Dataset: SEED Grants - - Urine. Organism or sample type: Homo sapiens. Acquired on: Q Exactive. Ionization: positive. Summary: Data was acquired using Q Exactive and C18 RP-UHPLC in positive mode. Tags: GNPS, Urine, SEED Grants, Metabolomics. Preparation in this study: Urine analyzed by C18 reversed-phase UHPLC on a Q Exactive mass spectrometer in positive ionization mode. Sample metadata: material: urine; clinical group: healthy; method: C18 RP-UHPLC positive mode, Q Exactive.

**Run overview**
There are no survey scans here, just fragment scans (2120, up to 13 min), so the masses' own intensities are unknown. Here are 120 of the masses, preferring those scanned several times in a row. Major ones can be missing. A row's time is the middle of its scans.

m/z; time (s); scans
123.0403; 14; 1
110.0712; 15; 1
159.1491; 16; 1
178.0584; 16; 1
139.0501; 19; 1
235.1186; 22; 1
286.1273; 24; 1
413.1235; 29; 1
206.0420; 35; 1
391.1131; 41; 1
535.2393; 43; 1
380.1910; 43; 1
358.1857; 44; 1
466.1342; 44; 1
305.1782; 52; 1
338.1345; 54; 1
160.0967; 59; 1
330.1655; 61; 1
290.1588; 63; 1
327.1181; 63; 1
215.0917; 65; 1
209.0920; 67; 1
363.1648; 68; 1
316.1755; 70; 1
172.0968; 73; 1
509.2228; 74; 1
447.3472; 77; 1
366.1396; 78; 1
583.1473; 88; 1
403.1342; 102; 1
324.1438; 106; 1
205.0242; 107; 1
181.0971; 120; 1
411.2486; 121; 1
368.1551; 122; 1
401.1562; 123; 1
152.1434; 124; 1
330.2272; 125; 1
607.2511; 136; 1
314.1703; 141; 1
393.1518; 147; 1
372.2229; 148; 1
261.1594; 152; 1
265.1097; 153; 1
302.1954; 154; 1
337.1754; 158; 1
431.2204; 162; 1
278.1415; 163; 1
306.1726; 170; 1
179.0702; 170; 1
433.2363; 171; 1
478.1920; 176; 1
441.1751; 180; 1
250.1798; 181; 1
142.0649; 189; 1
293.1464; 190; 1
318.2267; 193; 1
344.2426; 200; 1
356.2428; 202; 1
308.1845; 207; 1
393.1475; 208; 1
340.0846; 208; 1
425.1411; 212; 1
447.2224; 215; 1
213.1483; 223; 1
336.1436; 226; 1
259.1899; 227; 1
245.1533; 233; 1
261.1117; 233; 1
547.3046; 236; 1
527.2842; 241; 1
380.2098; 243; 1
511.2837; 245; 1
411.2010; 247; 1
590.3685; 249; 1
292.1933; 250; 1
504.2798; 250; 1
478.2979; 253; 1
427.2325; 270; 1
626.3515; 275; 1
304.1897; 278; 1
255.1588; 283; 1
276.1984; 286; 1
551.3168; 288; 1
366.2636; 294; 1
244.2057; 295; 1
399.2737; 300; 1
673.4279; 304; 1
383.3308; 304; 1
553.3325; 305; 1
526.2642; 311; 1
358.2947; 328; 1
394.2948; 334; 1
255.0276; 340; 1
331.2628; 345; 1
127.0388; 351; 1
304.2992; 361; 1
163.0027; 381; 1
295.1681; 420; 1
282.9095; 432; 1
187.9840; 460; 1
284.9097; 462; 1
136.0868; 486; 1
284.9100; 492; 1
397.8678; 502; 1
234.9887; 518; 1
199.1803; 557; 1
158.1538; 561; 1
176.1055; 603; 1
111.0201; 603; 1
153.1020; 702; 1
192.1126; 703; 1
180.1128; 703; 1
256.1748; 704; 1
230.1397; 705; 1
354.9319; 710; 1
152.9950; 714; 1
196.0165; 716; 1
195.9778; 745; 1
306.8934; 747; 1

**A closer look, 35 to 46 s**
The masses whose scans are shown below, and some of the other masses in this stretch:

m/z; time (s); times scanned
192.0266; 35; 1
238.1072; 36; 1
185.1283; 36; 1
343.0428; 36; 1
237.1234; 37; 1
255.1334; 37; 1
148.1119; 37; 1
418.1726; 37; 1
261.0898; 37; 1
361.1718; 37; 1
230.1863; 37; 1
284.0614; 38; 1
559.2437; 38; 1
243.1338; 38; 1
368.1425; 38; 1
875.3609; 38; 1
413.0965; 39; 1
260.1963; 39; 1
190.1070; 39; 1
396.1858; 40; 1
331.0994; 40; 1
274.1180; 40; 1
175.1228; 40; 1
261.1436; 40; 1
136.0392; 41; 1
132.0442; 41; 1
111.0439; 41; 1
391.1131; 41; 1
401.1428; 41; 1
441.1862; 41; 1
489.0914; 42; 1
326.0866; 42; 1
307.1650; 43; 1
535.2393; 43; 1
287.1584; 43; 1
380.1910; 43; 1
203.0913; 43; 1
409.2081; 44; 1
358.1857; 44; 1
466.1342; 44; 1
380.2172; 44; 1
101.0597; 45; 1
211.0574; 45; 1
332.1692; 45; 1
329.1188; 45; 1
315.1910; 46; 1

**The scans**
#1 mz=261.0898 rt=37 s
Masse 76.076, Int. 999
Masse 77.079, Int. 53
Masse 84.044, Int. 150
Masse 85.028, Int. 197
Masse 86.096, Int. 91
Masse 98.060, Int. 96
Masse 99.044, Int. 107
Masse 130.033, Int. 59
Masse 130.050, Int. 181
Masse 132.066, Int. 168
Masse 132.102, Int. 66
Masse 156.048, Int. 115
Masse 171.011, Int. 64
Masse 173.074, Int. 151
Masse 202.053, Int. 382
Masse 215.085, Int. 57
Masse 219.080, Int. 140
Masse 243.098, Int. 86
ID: Ion C10H17N2O4S+, likely [M+H]+ of C10H16N2O4S; structure open. (p = 0.94). Likely class: Carboxylic acids and derivatives.
Peaks:
  76.076 C3H10NO+
  84.044 C4H6NO+
  85.028 C4H5O2+
  86.096 C5H12N+
  98.060 C5H8NO+
  99.044 C5H7O2+
  130.033 C5H8NOS+
  130.050 C5H8NO3+
  132.066 C5H10NO3+
  132.102 C6H14NO2+
  156.048 C7H10NOS+
  171.011 C7H7O3S+ loss of C3H10N2O
  173.074 C7H13N2OS+ loss of C3H4O3
  202.053 C8H12NO3S+ loss of C2H5NO
  215.085 C9H15N2O2S+ loss of CH2O2
  219.080 C8H15N2O3S+ loss of C2H2O

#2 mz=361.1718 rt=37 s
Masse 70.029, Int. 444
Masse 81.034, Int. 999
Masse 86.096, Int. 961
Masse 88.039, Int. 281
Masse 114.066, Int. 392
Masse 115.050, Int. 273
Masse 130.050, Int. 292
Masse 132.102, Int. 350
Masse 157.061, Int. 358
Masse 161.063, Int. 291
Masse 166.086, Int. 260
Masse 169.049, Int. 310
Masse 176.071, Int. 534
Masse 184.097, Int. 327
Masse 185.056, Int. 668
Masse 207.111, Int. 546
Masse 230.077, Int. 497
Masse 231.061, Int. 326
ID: Ion C14H25N4O7+, likely [M+H]+ of C14H24N4O7; structure open. (p = 0.97).
Peaks:
  70.029 C3H4NO+
  81.034 C5H5O+
  86.096 C5H12N+
  88.039 C3H6NO2+
  114.066 C4H8N3O+
  115.050 C4H7N2O2+
  130.050 C5H8NO3+
  132.102 C6H14NO2+
  157.061 C6H9N2O3+
  166.086 C9H12NO2+
  169.049 C8H9O4+
  176.071 C10H10NO2+
  184.097 C9H14NO3+
  185.056 C7H9N2O4+
  230.077 C8H12N3O5+
  231.061 C8H11N2O6+

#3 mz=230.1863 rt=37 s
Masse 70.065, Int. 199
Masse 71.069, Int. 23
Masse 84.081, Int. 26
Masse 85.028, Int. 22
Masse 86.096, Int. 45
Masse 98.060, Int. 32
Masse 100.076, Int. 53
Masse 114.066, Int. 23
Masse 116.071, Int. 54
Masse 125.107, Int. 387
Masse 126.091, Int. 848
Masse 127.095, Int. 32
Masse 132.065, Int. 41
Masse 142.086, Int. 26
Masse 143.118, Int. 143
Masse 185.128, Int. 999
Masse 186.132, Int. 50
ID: The ion is C11H24N3O2+. (p = 0.98). Likely class: Carboxylic acids and derivatives.
Peaks:
  70.065 C4H8N+
  86.096 C5H12N+
  100.076 C5H10NO+
  116.071 C5H10NO2+
  125.107 C7H13N2+
  126.091 C7H12NO+
  143.118 C7H15N2O+ loss of C4H9NO
  185.128 C9H17N2O2+ loss of C2H7N

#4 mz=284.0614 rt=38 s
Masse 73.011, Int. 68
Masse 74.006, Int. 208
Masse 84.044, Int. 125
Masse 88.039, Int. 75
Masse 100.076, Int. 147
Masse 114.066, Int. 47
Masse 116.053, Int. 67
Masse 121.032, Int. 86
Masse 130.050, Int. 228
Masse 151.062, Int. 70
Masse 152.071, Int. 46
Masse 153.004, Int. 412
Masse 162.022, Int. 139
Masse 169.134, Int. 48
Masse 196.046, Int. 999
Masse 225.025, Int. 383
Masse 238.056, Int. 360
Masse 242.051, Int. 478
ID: Ion C9H18NO5S2+, likely [M+H]+ of C9H17NO5S2; structure open. (p = 0.98). Likely class: Carboxylic acids and derivatives.
Possible structures for C9H17NO5S2 [M+H]+ (probability):
  CC(=O)NC(CSCCCS(C)(=O)=O)C(=O)O (in silico): 0.13
  2-acetamido-3-(2-ethylsulfonylethylsulfanyl)propanoic acid, CCS(=O)(=O)CCSCC(NC(C)=O)C(=O)O: 0.06
  other: 0.81
Peaks:
  73.011 C3H5S+
  74.006 C2H4NS+
  84.044 C4H6NO+
  88.039 C3H6NO2+
  100.076 C5H10NO+
  116.053 C5H10NS+
  121.032 C4H9O2S+
  130.050 C5H8NO3+
  151.062 C6H15S2+
  152.071 C8H10NO2+
  153.004 C4H9O2S2+
  162.022 C5H8NO3S+
  196.046 C6H14NO2S2+ loss of C3H4O3
  225.025 C7H13O4S2+ loss of C2H5NO
  238.056 C8H16NO3S2+ loss of CH2O2
  242.051 C7H16NO4S2+ loss of C2H2O

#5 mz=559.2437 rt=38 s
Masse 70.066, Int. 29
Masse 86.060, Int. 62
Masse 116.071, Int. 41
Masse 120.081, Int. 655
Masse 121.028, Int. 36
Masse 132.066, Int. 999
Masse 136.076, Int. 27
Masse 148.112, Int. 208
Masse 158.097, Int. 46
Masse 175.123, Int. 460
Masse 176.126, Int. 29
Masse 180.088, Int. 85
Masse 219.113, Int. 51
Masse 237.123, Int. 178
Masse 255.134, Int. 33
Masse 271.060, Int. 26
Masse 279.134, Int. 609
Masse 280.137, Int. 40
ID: Ranked ion formulas (unconfirmed): C32H35N2O7+ 0.27. Small ions: 148.112 C10H14N+, 132.066 C5H10NO3+, 120.081 C8H10N+, 86.060 C4H8NO+.

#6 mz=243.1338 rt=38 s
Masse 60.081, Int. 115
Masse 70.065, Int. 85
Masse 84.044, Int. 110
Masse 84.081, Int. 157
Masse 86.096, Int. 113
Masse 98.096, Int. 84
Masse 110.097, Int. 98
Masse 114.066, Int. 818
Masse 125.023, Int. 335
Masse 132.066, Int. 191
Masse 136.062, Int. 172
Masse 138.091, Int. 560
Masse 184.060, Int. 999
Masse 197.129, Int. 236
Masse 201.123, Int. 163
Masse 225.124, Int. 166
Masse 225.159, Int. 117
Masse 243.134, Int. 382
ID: Ion C11H19N2O4+, likely [M+H]+ of C11H18N2O4; structure open. (p = 0.76). Likely class: Carboxylic acids and derivatives.
Possible structures for C11H18N2O4 [M+H]+ (probability):
  Naepl, CC(=O)NC(CCCCNC=CC=O)C(=O)O: 0.43
  other: 0.57
Peaks:
  60.081 C3H10N+
  70.065 C4H8N+
  84.044 C4H6NO+
  84.081 C5H10N+
  86.096 C5H12N+
  98.096 C6H12N+
  110.097 C7H12N+
  125.023 C6H5O3+
  132.066 C5H10NO3+
  138.091 C8H12NO+
  184.060 C8H10NO4+ loss of C3H9N
  197.129 C10H17N2O2+ loss of CH2O2
  201.123 C9H17N2O3+ loss of C2H2O
  225.124 C11H17N2O3+ loss of H2O
  243.134 C11H19N2O4+ precursor

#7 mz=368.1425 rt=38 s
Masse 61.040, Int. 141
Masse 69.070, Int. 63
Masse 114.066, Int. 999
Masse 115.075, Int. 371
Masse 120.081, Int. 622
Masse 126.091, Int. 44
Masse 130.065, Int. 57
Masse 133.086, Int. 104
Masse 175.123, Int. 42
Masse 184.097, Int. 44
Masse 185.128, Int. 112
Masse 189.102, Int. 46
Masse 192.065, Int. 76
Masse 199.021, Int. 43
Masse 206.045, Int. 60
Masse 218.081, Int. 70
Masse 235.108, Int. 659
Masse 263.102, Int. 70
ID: Ranked ion formulas (unconfirmed): C14H23N3NaO7+ 0.19. Small ions: 133.086 C6H13O3+, 130.065 C9H8N+, 120.081 C8H10N+, 115.075 C6H11O2+, 114.066 C4H8N3O+, 69.070 C5H9+.

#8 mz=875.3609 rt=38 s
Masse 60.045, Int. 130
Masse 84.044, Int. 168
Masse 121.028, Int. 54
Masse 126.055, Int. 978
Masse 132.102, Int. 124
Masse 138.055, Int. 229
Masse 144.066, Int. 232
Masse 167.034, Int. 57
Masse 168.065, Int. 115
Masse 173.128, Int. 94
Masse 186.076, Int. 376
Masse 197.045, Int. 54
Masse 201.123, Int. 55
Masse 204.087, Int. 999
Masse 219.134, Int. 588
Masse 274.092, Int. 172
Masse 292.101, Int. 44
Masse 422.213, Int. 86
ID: Ion formula probably C34H59N4O22+. (p = 0.68).
Peaks:
  60.045 C2H6NO+
  84.044 C4H6NO+
  121.028 C7H5O2+
  126.055 C6H8NO2+
  132.102 C6H14NO2+
  138.055 C7H8NO2+
  144.066 C6H10NO3+
  167.034 C8H7O4+
  168.065 C8H10NO3+
  173.128 C8H17N2O2+
  186.076 C8H12NO4+
  197.045 C9H9O5+
  201.123 C9H17N2O3+
  204.087 C8H14NO5+
  219.134 C9H19N2O4+
  274.092 C11H16NO7+

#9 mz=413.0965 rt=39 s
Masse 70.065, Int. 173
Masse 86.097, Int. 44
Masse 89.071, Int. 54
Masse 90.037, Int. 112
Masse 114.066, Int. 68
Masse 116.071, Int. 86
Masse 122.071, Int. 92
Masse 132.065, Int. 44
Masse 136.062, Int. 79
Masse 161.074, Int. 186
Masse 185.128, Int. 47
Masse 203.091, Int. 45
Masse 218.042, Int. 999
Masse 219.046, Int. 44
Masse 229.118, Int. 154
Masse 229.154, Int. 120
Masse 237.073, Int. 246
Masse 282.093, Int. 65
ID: Ion formula probably C18H18N2NaO8+. Another ion of the same compound would help confirm this. (p = 0.65).
Peaks:
  70.065 C4H8N+
  86.097 C5H12N+
  89.071 C3H9N2O+
  116.071 C5H10NO2+
  132.065 C5H10NO3+
  218.042 C9H9NNaO4+
  237.073 C10H14NaO5+

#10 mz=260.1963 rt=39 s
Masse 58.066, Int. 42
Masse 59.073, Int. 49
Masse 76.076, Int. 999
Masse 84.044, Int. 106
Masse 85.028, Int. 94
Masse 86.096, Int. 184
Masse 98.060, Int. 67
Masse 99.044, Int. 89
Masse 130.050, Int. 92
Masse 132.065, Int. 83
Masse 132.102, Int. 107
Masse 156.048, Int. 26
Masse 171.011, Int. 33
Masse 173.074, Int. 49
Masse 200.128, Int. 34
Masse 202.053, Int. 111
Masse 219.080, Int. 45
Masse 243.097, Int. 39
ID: Ion formula probably C12H26N3O3+. (p = 0.51).
Peaks:
  58.066 C3H8N+
  76.076 C3H10NO+
  84.044 C4H6NO+
  85.028 C4H5O2+
  86.096 C5H12N+
  98.060 C5H8NO+
  99.044 C5H7O2+
  130.050 C5H8NO3+
  132.065 C5H10NO3+
  132.102 C6H14NO2+

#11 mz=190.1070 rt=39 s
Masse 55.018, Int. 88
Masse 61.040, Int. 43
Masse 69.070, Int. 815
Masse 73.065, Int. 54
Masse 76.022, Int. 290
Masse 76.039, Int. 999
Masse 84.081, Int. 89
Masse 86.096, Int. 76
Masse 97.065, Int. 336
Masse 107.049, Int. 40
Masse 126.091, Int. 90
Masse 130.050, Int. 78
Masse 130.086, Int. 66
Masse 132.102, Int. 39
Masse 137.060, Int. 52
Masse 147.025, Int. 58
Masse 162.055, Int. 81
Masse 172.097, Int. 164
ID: The ion is C8H16NO4+. (p = 1.00). Likely class: Carboxylic acids and derivatives.
Peaks:
  55.018 C3H3O+
  69.070 C5H9+
  73.065 C4H9O+
  76.039 C2H6NO2+
  84.081 C5H10N+
  86.096 C5H12N+
  97.065 C6H9O+ loss of C2H7NO3
  107.049 C7H7O+
  126.091 C7H12NO+ loss of CH2O2 + H2O
  130.050 C5H8NO3+ loss of C3H8O
  130.086 C6H12NO2+ loss of C2H4O2
  137.060 C8H9O2+ loss of 2 H2O + NH3
  172.097 C8H14NO3+ loss of H2O

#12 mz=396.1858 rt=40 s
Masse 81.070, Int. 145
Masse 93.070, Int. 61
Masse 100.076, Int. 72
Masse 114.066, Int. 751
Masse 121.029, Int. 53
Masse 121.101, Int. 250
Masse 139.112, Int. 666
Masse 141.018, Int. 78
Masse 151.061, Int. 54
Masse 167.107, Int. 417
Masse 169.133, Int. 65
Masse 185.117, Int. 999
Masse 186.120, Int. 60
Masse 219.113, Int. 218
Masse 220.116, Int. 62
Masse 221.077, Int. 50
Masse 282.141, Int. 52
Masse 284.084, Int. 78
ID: Ion C16H30NO10+, likely [M+NH4]+ of C16H26O10; structure open. (p = 0.85).
Peaks:
  81.070 C6H9+
  93.070 C7H9+
  121.029 C7H5O2+
  121.101 C9H13+
  139.112 C9H15O+
  141.018 C6H5O4+
  167.107 C10H15O2+
  185.117 C10H17O3+

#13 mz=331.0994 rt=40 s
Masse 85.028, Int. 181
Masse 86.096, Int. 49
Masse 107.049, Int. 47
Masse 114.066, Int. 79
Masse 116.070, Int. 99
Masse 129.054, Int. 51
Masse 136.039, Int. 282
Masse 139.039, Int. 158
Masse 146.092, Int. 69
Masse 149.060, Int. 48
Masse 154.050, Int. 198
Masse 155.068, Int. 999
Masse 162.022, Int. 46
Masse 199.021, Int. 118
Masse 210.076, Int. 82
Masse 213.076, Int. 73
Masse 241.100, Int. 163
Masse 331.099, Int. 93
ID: Ion formula probably C12H20NaO9+. (p = 0.87).
Peaks:
  85.028 C4H5O2+
  107.049 C7H7O+
  129.054 C6H9O3+
  139.039 C7H7O3+
  149.060 C9H9O2+
  155.068 C6H12NaO3+
  199.021 C6H8NaO6+
  213.076 C10H13O5+
  331.099 C12H20NaO9+ precursor

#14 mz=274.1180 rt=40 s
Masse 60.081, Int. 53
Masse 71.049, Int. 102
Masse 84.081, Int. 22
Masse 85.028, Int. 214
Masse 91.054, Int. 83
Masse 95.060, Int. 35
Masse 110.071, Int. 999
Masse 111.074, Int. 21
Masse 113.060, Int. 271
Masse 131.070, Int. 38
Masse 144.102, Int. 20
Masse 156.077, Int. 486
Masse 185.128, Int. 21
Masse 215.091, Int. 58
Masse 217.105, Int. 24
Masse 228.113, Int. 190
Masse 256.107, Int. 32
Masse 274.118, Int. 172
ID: Level 3: C14H15N3O3 | [M+H]+ | OC(=O)C(Cc1cnc[nH]1)NC(=O)Cc1ccccc1 or isomer.
Peaks:
  91.054 C7H7+
  95.060 C5H7N2+
  110.071 C5H8N3+
  156.077 C6H10N3O2+
  228.113 C13H14N3O+ loss of CH2O2
  256.107 C14H14N3O2+ loss of H2O
  274.118 C14H16N3O3+ precursor

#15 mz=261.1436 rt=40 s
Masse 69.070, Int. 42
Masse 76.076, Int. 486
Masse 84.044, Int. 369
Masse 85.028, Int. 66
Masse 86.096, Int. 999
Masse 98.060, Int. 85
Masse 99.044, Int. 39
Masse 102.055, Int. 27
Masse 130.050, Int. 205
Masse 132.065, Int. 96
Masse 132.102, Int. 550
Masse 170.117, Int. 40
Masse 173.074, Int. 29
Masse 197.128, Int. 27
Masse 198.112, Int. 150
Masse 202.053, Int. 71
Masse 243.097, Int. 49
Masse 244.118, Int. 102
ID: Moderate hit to gamma-Glutamylleucine, CC(C)CC(N=C(O)CCC(N)C(=O)O)C(=O)O; C11H20N2O5 as [M+H]+. The formula is firmer than the structure. Compound class: Carboxylic acids and derivatives.
Peaks:
  84.044 C4H6NO+
  86.096 C5H12N+
  102.055 C4H8NO2+
  130.050 C5H8NO3+
  132.102 C6H14NO2+
  170.117 C9H16NO2+ loss of C2H5NO3
  198.112 C10H16NO3+ loss of CH5NO2
  244.118 C11H18NO5+ loss of NH3

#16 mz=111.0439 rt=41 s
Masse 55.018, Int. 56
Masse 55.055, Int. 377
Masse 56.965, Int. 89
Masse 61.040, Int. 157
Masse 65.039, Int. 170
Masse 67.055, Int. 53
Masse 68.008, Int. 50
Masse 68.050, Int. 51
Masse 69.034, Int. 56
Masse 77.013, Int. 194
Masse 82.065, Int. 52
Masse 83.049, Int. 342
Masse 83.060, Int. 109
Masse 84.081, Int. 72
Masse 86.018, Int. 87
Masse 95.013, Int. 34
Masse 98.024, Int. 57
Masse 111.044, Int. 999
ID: Mass differences fit CO to 83.049, C2H2O to 69.034, CO2 to 67.055, CH2O2 to 65.039. Small ions: 95.013 C5H3O2+, 83.049 C5H7O+, 69.034 C4H5O+, 67.055 C5H7+, 65.039 C5H5+, 55.055 C4H7+, 55.018 C3H3O+.

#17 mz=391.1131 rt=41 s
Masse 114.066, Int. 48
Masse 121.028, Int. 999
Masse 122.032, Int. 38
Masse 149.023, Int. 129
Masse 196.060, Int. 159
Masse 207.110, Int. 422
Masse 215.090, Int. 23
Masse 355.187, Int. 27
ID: The ion is C18H19N2O8+. (p = 0.98).
Peaks:
  121.028 C7H5O2+
  149.023 C8H5O3+
  196.060 C9H10NO4+

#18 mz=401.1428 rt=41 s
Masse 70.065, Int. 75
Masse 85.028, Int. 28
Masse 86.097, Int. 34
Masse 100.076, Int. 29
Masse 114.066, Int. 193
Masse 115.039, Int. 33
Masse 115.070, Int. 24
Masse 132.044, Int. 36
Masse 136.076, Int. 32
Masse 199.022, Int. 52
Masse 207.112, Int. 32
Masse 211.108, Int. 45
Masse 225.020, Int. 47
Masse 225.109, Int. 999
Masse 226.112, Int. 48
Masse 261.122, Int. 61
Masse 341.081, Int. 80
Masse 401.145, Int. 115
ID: Ion C16H26NaO10+, likely [M+Na]+ of C16H26O10; structure open. A better scan would help confirm this. (p = 0.72).
Peaks:
  199.022 C6H8NaO6+
  225.109 C10H18NaO4+
  401.145 C16H26NaO10+ precursor

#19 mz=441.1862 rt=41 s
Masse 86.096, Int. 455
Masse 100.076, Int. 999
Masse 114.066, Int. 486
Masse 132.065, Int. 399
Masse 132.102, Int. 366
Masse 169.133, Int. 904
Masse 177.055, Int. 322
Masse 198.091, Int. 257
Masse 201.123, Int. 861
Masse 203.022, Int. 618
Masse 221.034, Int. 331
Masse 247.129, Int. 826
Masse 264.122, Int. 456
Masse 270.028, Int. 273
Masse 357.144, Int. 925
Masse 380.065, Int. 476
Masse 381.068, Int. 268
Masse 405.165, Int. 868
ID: Ion C20H29N2O9+, likely [M+H]+ of C20H28N2O9; structure open. (p = 0.91). Likely class: Carboxylic acids and derivatives. A better scan would help confirm this.
Possible structures for C20H28N2O9 [M+H]+ (probability):
  O=C(CNC(Cc1ccccc1)C(=O)N1CC(O)CC1C(=O)O)C(O)C(O)C(O)CO (in silico): 0.17
  other: 0.83
Peaks:
  86.096 C5H12N+
  100.076 C5H10NO+
  132.065 C5H10NO3+
  132.102 C6H14NO2+
  169.133 C9H17N2O+
  177.055 C10H9O3+
  198.091 C13H12NO+
  201.123 C9H17N2O3+
  247.129 C10H19N2O5+
  264.122 C14H18NO4+
  357.144 C19H21N2O5+
  405.165 C20H25N2O7+ loss of 2 H2O

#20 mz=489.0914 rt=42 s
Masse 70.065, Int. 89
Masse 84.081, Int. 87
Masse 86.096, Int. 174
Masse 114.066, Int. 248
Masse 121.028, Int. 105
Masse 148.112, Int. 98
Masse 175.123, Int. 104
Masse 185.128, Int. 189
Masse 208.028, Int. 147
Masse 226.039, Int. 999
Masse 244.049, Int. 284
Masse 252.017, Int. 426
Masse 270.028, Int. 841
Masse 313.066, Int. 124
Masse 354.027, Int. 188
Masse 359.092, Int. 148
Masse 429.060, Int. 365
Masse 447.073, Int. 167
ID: Small ions: 148.112 C10H14N+, 114.066 C4H8N3O+, 86.096 C5H12N+, 84.081 C5H10N+, 70.065 C4H8N+.

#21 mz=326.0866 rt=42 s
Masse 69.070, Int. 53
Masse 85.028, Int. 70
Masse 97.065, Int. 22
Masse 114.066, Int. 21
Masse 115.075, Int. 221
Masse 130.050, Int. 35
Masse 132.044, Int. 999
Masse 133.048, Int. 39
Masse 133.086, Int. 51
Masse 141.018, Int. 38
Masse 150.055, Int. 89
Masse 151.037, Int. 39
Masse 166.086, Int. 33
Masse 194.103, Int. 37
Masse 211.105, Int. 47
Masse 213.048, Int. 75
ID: The ion is C14H16NO8+. (p = 0.94). Likely class: Organooxygen compounds.
Peaks:
  69.070 C5H9+
  85.028 C4H5O2+
  115.075 C6H11O2+
  132.044 C8H6NO+
  150.055 C8H8NO2+

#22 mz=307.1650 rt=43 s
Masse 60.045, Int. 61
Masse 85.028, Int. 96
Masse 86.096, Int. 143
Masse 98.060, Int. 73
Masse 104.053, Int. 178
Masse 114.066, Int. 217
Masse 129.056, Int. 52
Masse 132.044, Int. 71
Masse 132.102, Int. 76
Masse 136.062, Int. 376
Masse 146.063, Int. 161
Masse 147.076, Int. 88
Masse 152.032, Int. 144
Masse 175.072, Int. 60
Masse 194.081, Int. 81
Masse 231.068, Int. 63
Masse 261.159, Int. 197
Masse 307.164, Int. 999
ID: Mass differences fit CH2O2 to 261.159. Small ions: 147.076 C5H11N2O3+, 136.062 C5H6N5+, 132.102 C6H14NO2+, 114.066 C4H8N3O+, 98.060 C5H8NO+, 86.096 C5H12N+, 85.028 C4H5O2+, 60.045 C2H6NO+.

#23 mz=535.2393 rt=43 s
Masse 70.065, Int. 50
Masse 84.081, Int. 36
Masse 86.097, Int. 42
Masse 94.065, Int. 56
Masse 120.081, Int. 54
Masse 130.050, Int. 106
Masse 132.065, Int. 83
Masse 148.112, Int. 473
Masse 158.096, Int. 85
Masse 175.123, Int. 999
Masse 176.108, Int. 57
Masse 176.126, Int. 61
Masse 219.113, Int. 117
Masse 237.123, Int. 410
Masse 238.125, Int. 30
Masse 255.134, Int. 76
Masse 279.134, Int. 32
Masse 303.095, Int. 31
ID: Ranked ion formulas (unconfirmed): C25H35N4O9+ 0.10. Small ions: 158.096 C11H12N+, 148.112 C10H14N+, 132.065 C5H10NO3+, 130.050 C5H8NO3+, 120.081 C8H10N+, 94.065 C6H8N+.

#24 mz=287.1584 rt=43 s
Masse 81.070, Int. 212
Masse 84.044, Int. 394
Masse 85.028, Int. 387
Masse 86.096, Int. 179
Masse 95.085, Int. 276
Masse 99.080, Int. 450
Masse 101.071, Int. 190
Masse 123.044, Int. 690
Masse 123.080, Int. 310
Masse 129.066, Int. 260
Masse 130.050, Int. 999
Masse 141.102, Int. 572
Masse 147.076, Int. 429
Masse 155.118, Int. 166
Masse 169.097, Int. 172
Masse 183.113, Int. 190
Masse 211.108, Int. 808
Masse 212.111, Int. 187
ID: Ion C13H23N2O5+, likely [M+H]+ of C13H22N2O5; structure open. (p = 0.90). Likely class: Carboxylic acids and derivatives.
Peaks:
  81.070 C6H9+
  84.044 C4H6NO+
  85.028 C4H5O2+
  86.096 C5H12N+
  95.085 C7H11+
  99.080 C6H11O+
  101.071 C4H9N2O+
  123.044 C7H7O2+
  123.080 C8H11O+
  129.066 C5H9N2O2+
  130.050 C5H8NO3+
  141.102 C7H13N2O+
  147.076 C5H11N2O3+
  155.118 C8H15N2O+
  169.097 C8H13N2O2+
  183.113 C9H15N2O2+
  211.108 C10H15N2O3+ loss of C3H8O2

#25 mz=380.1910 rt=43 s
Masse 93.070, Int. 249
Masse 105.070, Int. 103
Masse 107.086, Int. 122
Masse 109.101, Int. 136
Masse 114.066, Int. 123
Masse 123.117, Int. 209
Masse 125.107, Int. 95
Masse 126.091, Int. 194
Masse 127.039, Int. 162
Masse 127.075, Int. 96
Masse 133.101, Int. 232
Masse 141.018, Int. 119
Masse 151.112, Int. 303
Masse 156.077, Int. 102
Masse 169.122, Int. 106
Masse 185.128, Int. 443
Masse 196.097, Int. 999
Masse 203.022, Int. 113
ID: Small ions: 169.122 C10H17O2+, 156.077 C6H10N3O2+, 151.112 C10H15O+, 133.101 C10H13+, 127.075 C7H11O2+, 127.039 C6H7O3+, 126.091 C7H12NO+, 125.107 C7H13N2+, 123.117 C9H15+, 114.066 C4H8N3O+, 109.101 C8H13+, 107.086 C8H11+, 105.070 C8H9+, 93.070 C7H9+.

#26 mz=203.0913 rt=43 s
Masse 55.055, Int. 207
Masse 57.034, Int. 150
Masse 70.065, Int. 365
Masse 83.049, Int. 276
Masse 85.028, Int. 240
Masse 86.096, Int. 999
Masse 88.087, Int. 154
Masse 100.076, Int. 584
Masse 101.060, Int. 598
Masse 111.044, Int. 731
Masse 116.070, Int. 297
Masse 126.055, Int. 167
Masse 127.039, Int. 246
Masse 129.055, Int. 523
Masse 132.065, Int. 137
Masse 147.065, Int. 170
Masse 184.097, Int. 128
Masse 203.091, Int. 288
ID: Mass differences fit C6H10O4 to 57.034. Small ions: 132.065 C5H10NO3+, 129.055 C6H9O3+, 127.039 C6H7O3+, 126.055 C6H8NO2+, 111.044 C6H7O2+, 101.060 C5H9O2+, 100.076 C5H10NO+, 88.087 C3H10N3+, 85.028 C4H5O2+, 83.049 C5H7O+, 70.065 C4H8N+, 57.034 C3H5O+, 55.055 C4H7+.

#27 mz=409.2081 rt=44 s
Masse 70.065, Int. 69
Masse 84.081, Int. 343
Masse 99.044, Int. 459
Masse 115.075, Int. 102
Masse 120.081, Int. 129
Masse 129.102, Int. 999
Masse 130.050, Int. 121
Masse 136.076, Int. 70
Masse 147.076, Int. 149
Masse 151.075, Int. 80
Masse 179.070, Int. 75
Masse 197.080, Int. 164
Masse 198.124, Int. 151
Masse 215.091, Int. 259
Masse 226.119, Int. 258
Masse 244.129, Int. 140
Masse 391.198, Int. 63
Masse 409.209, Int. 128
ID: [M+H]+ of C19H28N4O6; a weak lead is Asp-Lys-Phe, NCCCCC(NC(=O)C(N)CC(=O)O)C(=O)NC(Cc1ccccc1)C(=O)O or something close to it. (p = 0.56). Likely class: Polypeptides.
Peaks:
  70.065 C4H8N+
  84.081 C5H10N+
  99.044 C5H7O2+
  115.075 C6H11O2+
  120.081 C8H10N+
  129.102 C6H13N2O+
  130.050 C5H8NO3+
  136.076 C8H10NO+
  147.076 C5H11N2O3+
  151.075 C9H11O2+
  179.070 C10H11O3+
  197.080 C10H13O4+
  198.124 C9H16N3O2+
  215.091 C10H15O5+
  226.119 C10H16N3O3+
  244.129 C10H18N3O4+
  391.198 C19H27N4O5+ loss of H2O
  409.209 C19H29N4O6+ precursor

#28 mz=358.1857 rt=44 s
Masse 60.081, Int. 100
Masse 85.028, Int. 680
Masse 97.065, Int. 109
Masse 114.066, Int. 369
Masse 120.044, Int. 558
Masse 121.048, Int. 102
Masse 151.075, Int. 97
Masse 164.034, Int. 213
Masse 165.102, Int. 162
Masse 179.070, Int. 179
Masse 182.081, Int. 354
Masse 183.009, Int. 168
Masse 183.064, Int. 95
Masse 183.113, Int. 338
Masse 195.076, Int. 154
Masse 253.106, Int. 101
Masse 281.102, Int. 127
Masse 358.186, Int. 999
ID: Small ions: 165.102 C9H13N2O+, 114.066 C4H8N3O+, 97.065 C6H9O+, 85.028 C4H5O2+, 60.081 C3H10N+.

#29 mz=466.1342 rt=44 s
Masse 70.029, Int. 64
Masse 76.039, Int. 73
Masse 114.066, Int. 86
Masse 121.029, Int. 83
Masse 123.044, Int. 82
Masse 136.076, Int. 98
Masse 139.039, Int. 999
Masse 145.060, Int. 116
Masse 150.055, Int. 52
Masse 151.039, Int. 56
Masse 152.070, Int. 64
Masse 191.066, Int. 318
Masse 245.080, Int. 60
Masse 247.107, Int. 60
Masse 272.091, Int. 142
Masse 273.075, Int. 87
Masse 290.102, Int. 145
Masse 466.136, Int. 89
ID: Ion C21H24NO11+, likely [M+H]+ of C21H23NO11; structure open. (p = 0.93).
Peaks:
  70.029 C3H4NO+
  76.039 C2H6NO2+
  121.029 C7H5O2+
  123.044 C7H7O2+
  136.076 C8H10NO+
  139.039 C7H7O3+
  150.055 C8H8NO2+
  151.039 C8H7O3+
  152.070 C8H10NO2+
  245.080 C14H13O4+
  272.091 C15H14NO4+
  273.075 C15H13O5+
  290.102 C15H16NO5+
  466.136 C21H24NO11+ precursor

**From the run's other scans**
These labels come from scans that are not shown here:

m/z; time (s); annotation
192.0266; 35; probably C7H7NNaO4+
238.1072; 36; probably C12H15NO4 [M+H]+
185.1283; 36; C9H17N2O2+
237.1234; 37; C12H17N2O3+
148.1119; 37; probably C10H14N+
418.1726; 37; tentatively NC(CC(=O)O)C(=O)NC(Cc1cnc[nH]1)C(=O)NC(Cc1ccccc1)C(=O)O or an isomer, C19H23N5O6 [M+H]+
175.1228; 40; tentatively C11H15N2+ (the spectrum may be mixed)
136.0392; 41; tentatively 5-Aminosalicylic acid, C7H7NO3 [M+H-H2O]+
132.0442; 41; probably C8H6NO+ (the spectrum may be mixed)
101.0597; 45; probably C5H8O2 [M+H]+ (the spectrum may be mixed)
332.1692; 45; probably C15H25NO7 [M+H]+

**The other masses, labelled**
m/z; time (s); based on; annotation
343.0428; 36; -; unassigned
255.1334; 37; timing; probably [M+NH4]+ of the molecule that gives 238.1072 (C12H15NO4)
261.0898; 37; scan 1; probably C10H16N2O4S [M+H]+
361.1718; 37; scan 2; probably C14H24N4O7 [M+H]+
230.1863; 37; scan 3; C11H24N3O2+
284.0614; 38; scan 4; probably C9H17NO5S2 [M+H]+
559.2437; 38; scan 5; unassigned
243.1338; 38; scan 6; probably C11H18N2O4 [M+H]+
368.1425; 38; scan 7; unassigned
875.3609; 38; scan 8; tentatively C34H59N4O22+
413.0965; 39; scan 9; tentatively C18H18N2NaO8+
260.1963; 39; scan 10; tentatively C12H26N3O3+
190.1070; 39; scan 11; C8H16NO4+
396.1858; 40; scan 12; probably C16H26O10 [M+NH4]+
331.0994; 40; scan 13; tentatively C12H20NaO9+
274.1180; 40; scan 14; tentatively O=C(Cc1ccccc1)NC(Cc1cnc[nH]1)C(=O)O or an isomer, C14H15N3O3 [M+H]+
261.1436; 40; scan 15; tentatively gamma-Glutamylleucine or an isomer, C11H20N2O5 [M+H]+
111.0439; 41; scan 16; unassigned
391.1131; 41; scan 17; C18H19N2O8+
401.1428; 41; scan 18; probably C16H26O10 [M+Na]+
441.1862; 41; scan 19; probably C20H28N2O9 [M+H]+
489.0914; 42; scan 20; unassigned
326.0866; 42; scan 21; C14H16NO8+
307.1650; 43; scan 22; unassigned
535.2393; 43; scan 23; unassigned
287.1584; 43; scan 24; probably C13H22N2O5 [M+H]+
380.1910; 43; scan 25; unassigned
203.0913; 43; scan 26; unassigned
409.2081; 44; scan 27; tentatively Asp-Lys-Phe or an isomer, C19H28N4O6 [M+H]+
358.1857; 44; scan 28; unassigned
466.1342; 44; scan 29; probably C21H23NO11 [M+H]+
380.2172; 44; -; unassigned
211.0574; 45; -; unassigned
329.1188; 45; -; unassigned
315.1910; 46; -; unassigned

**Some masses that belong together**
- At 36 s, 2 masses probably come from one molecule, C12H15NO4: 238.1072 [M+H]+ and 255.1334 [M+NH4]+.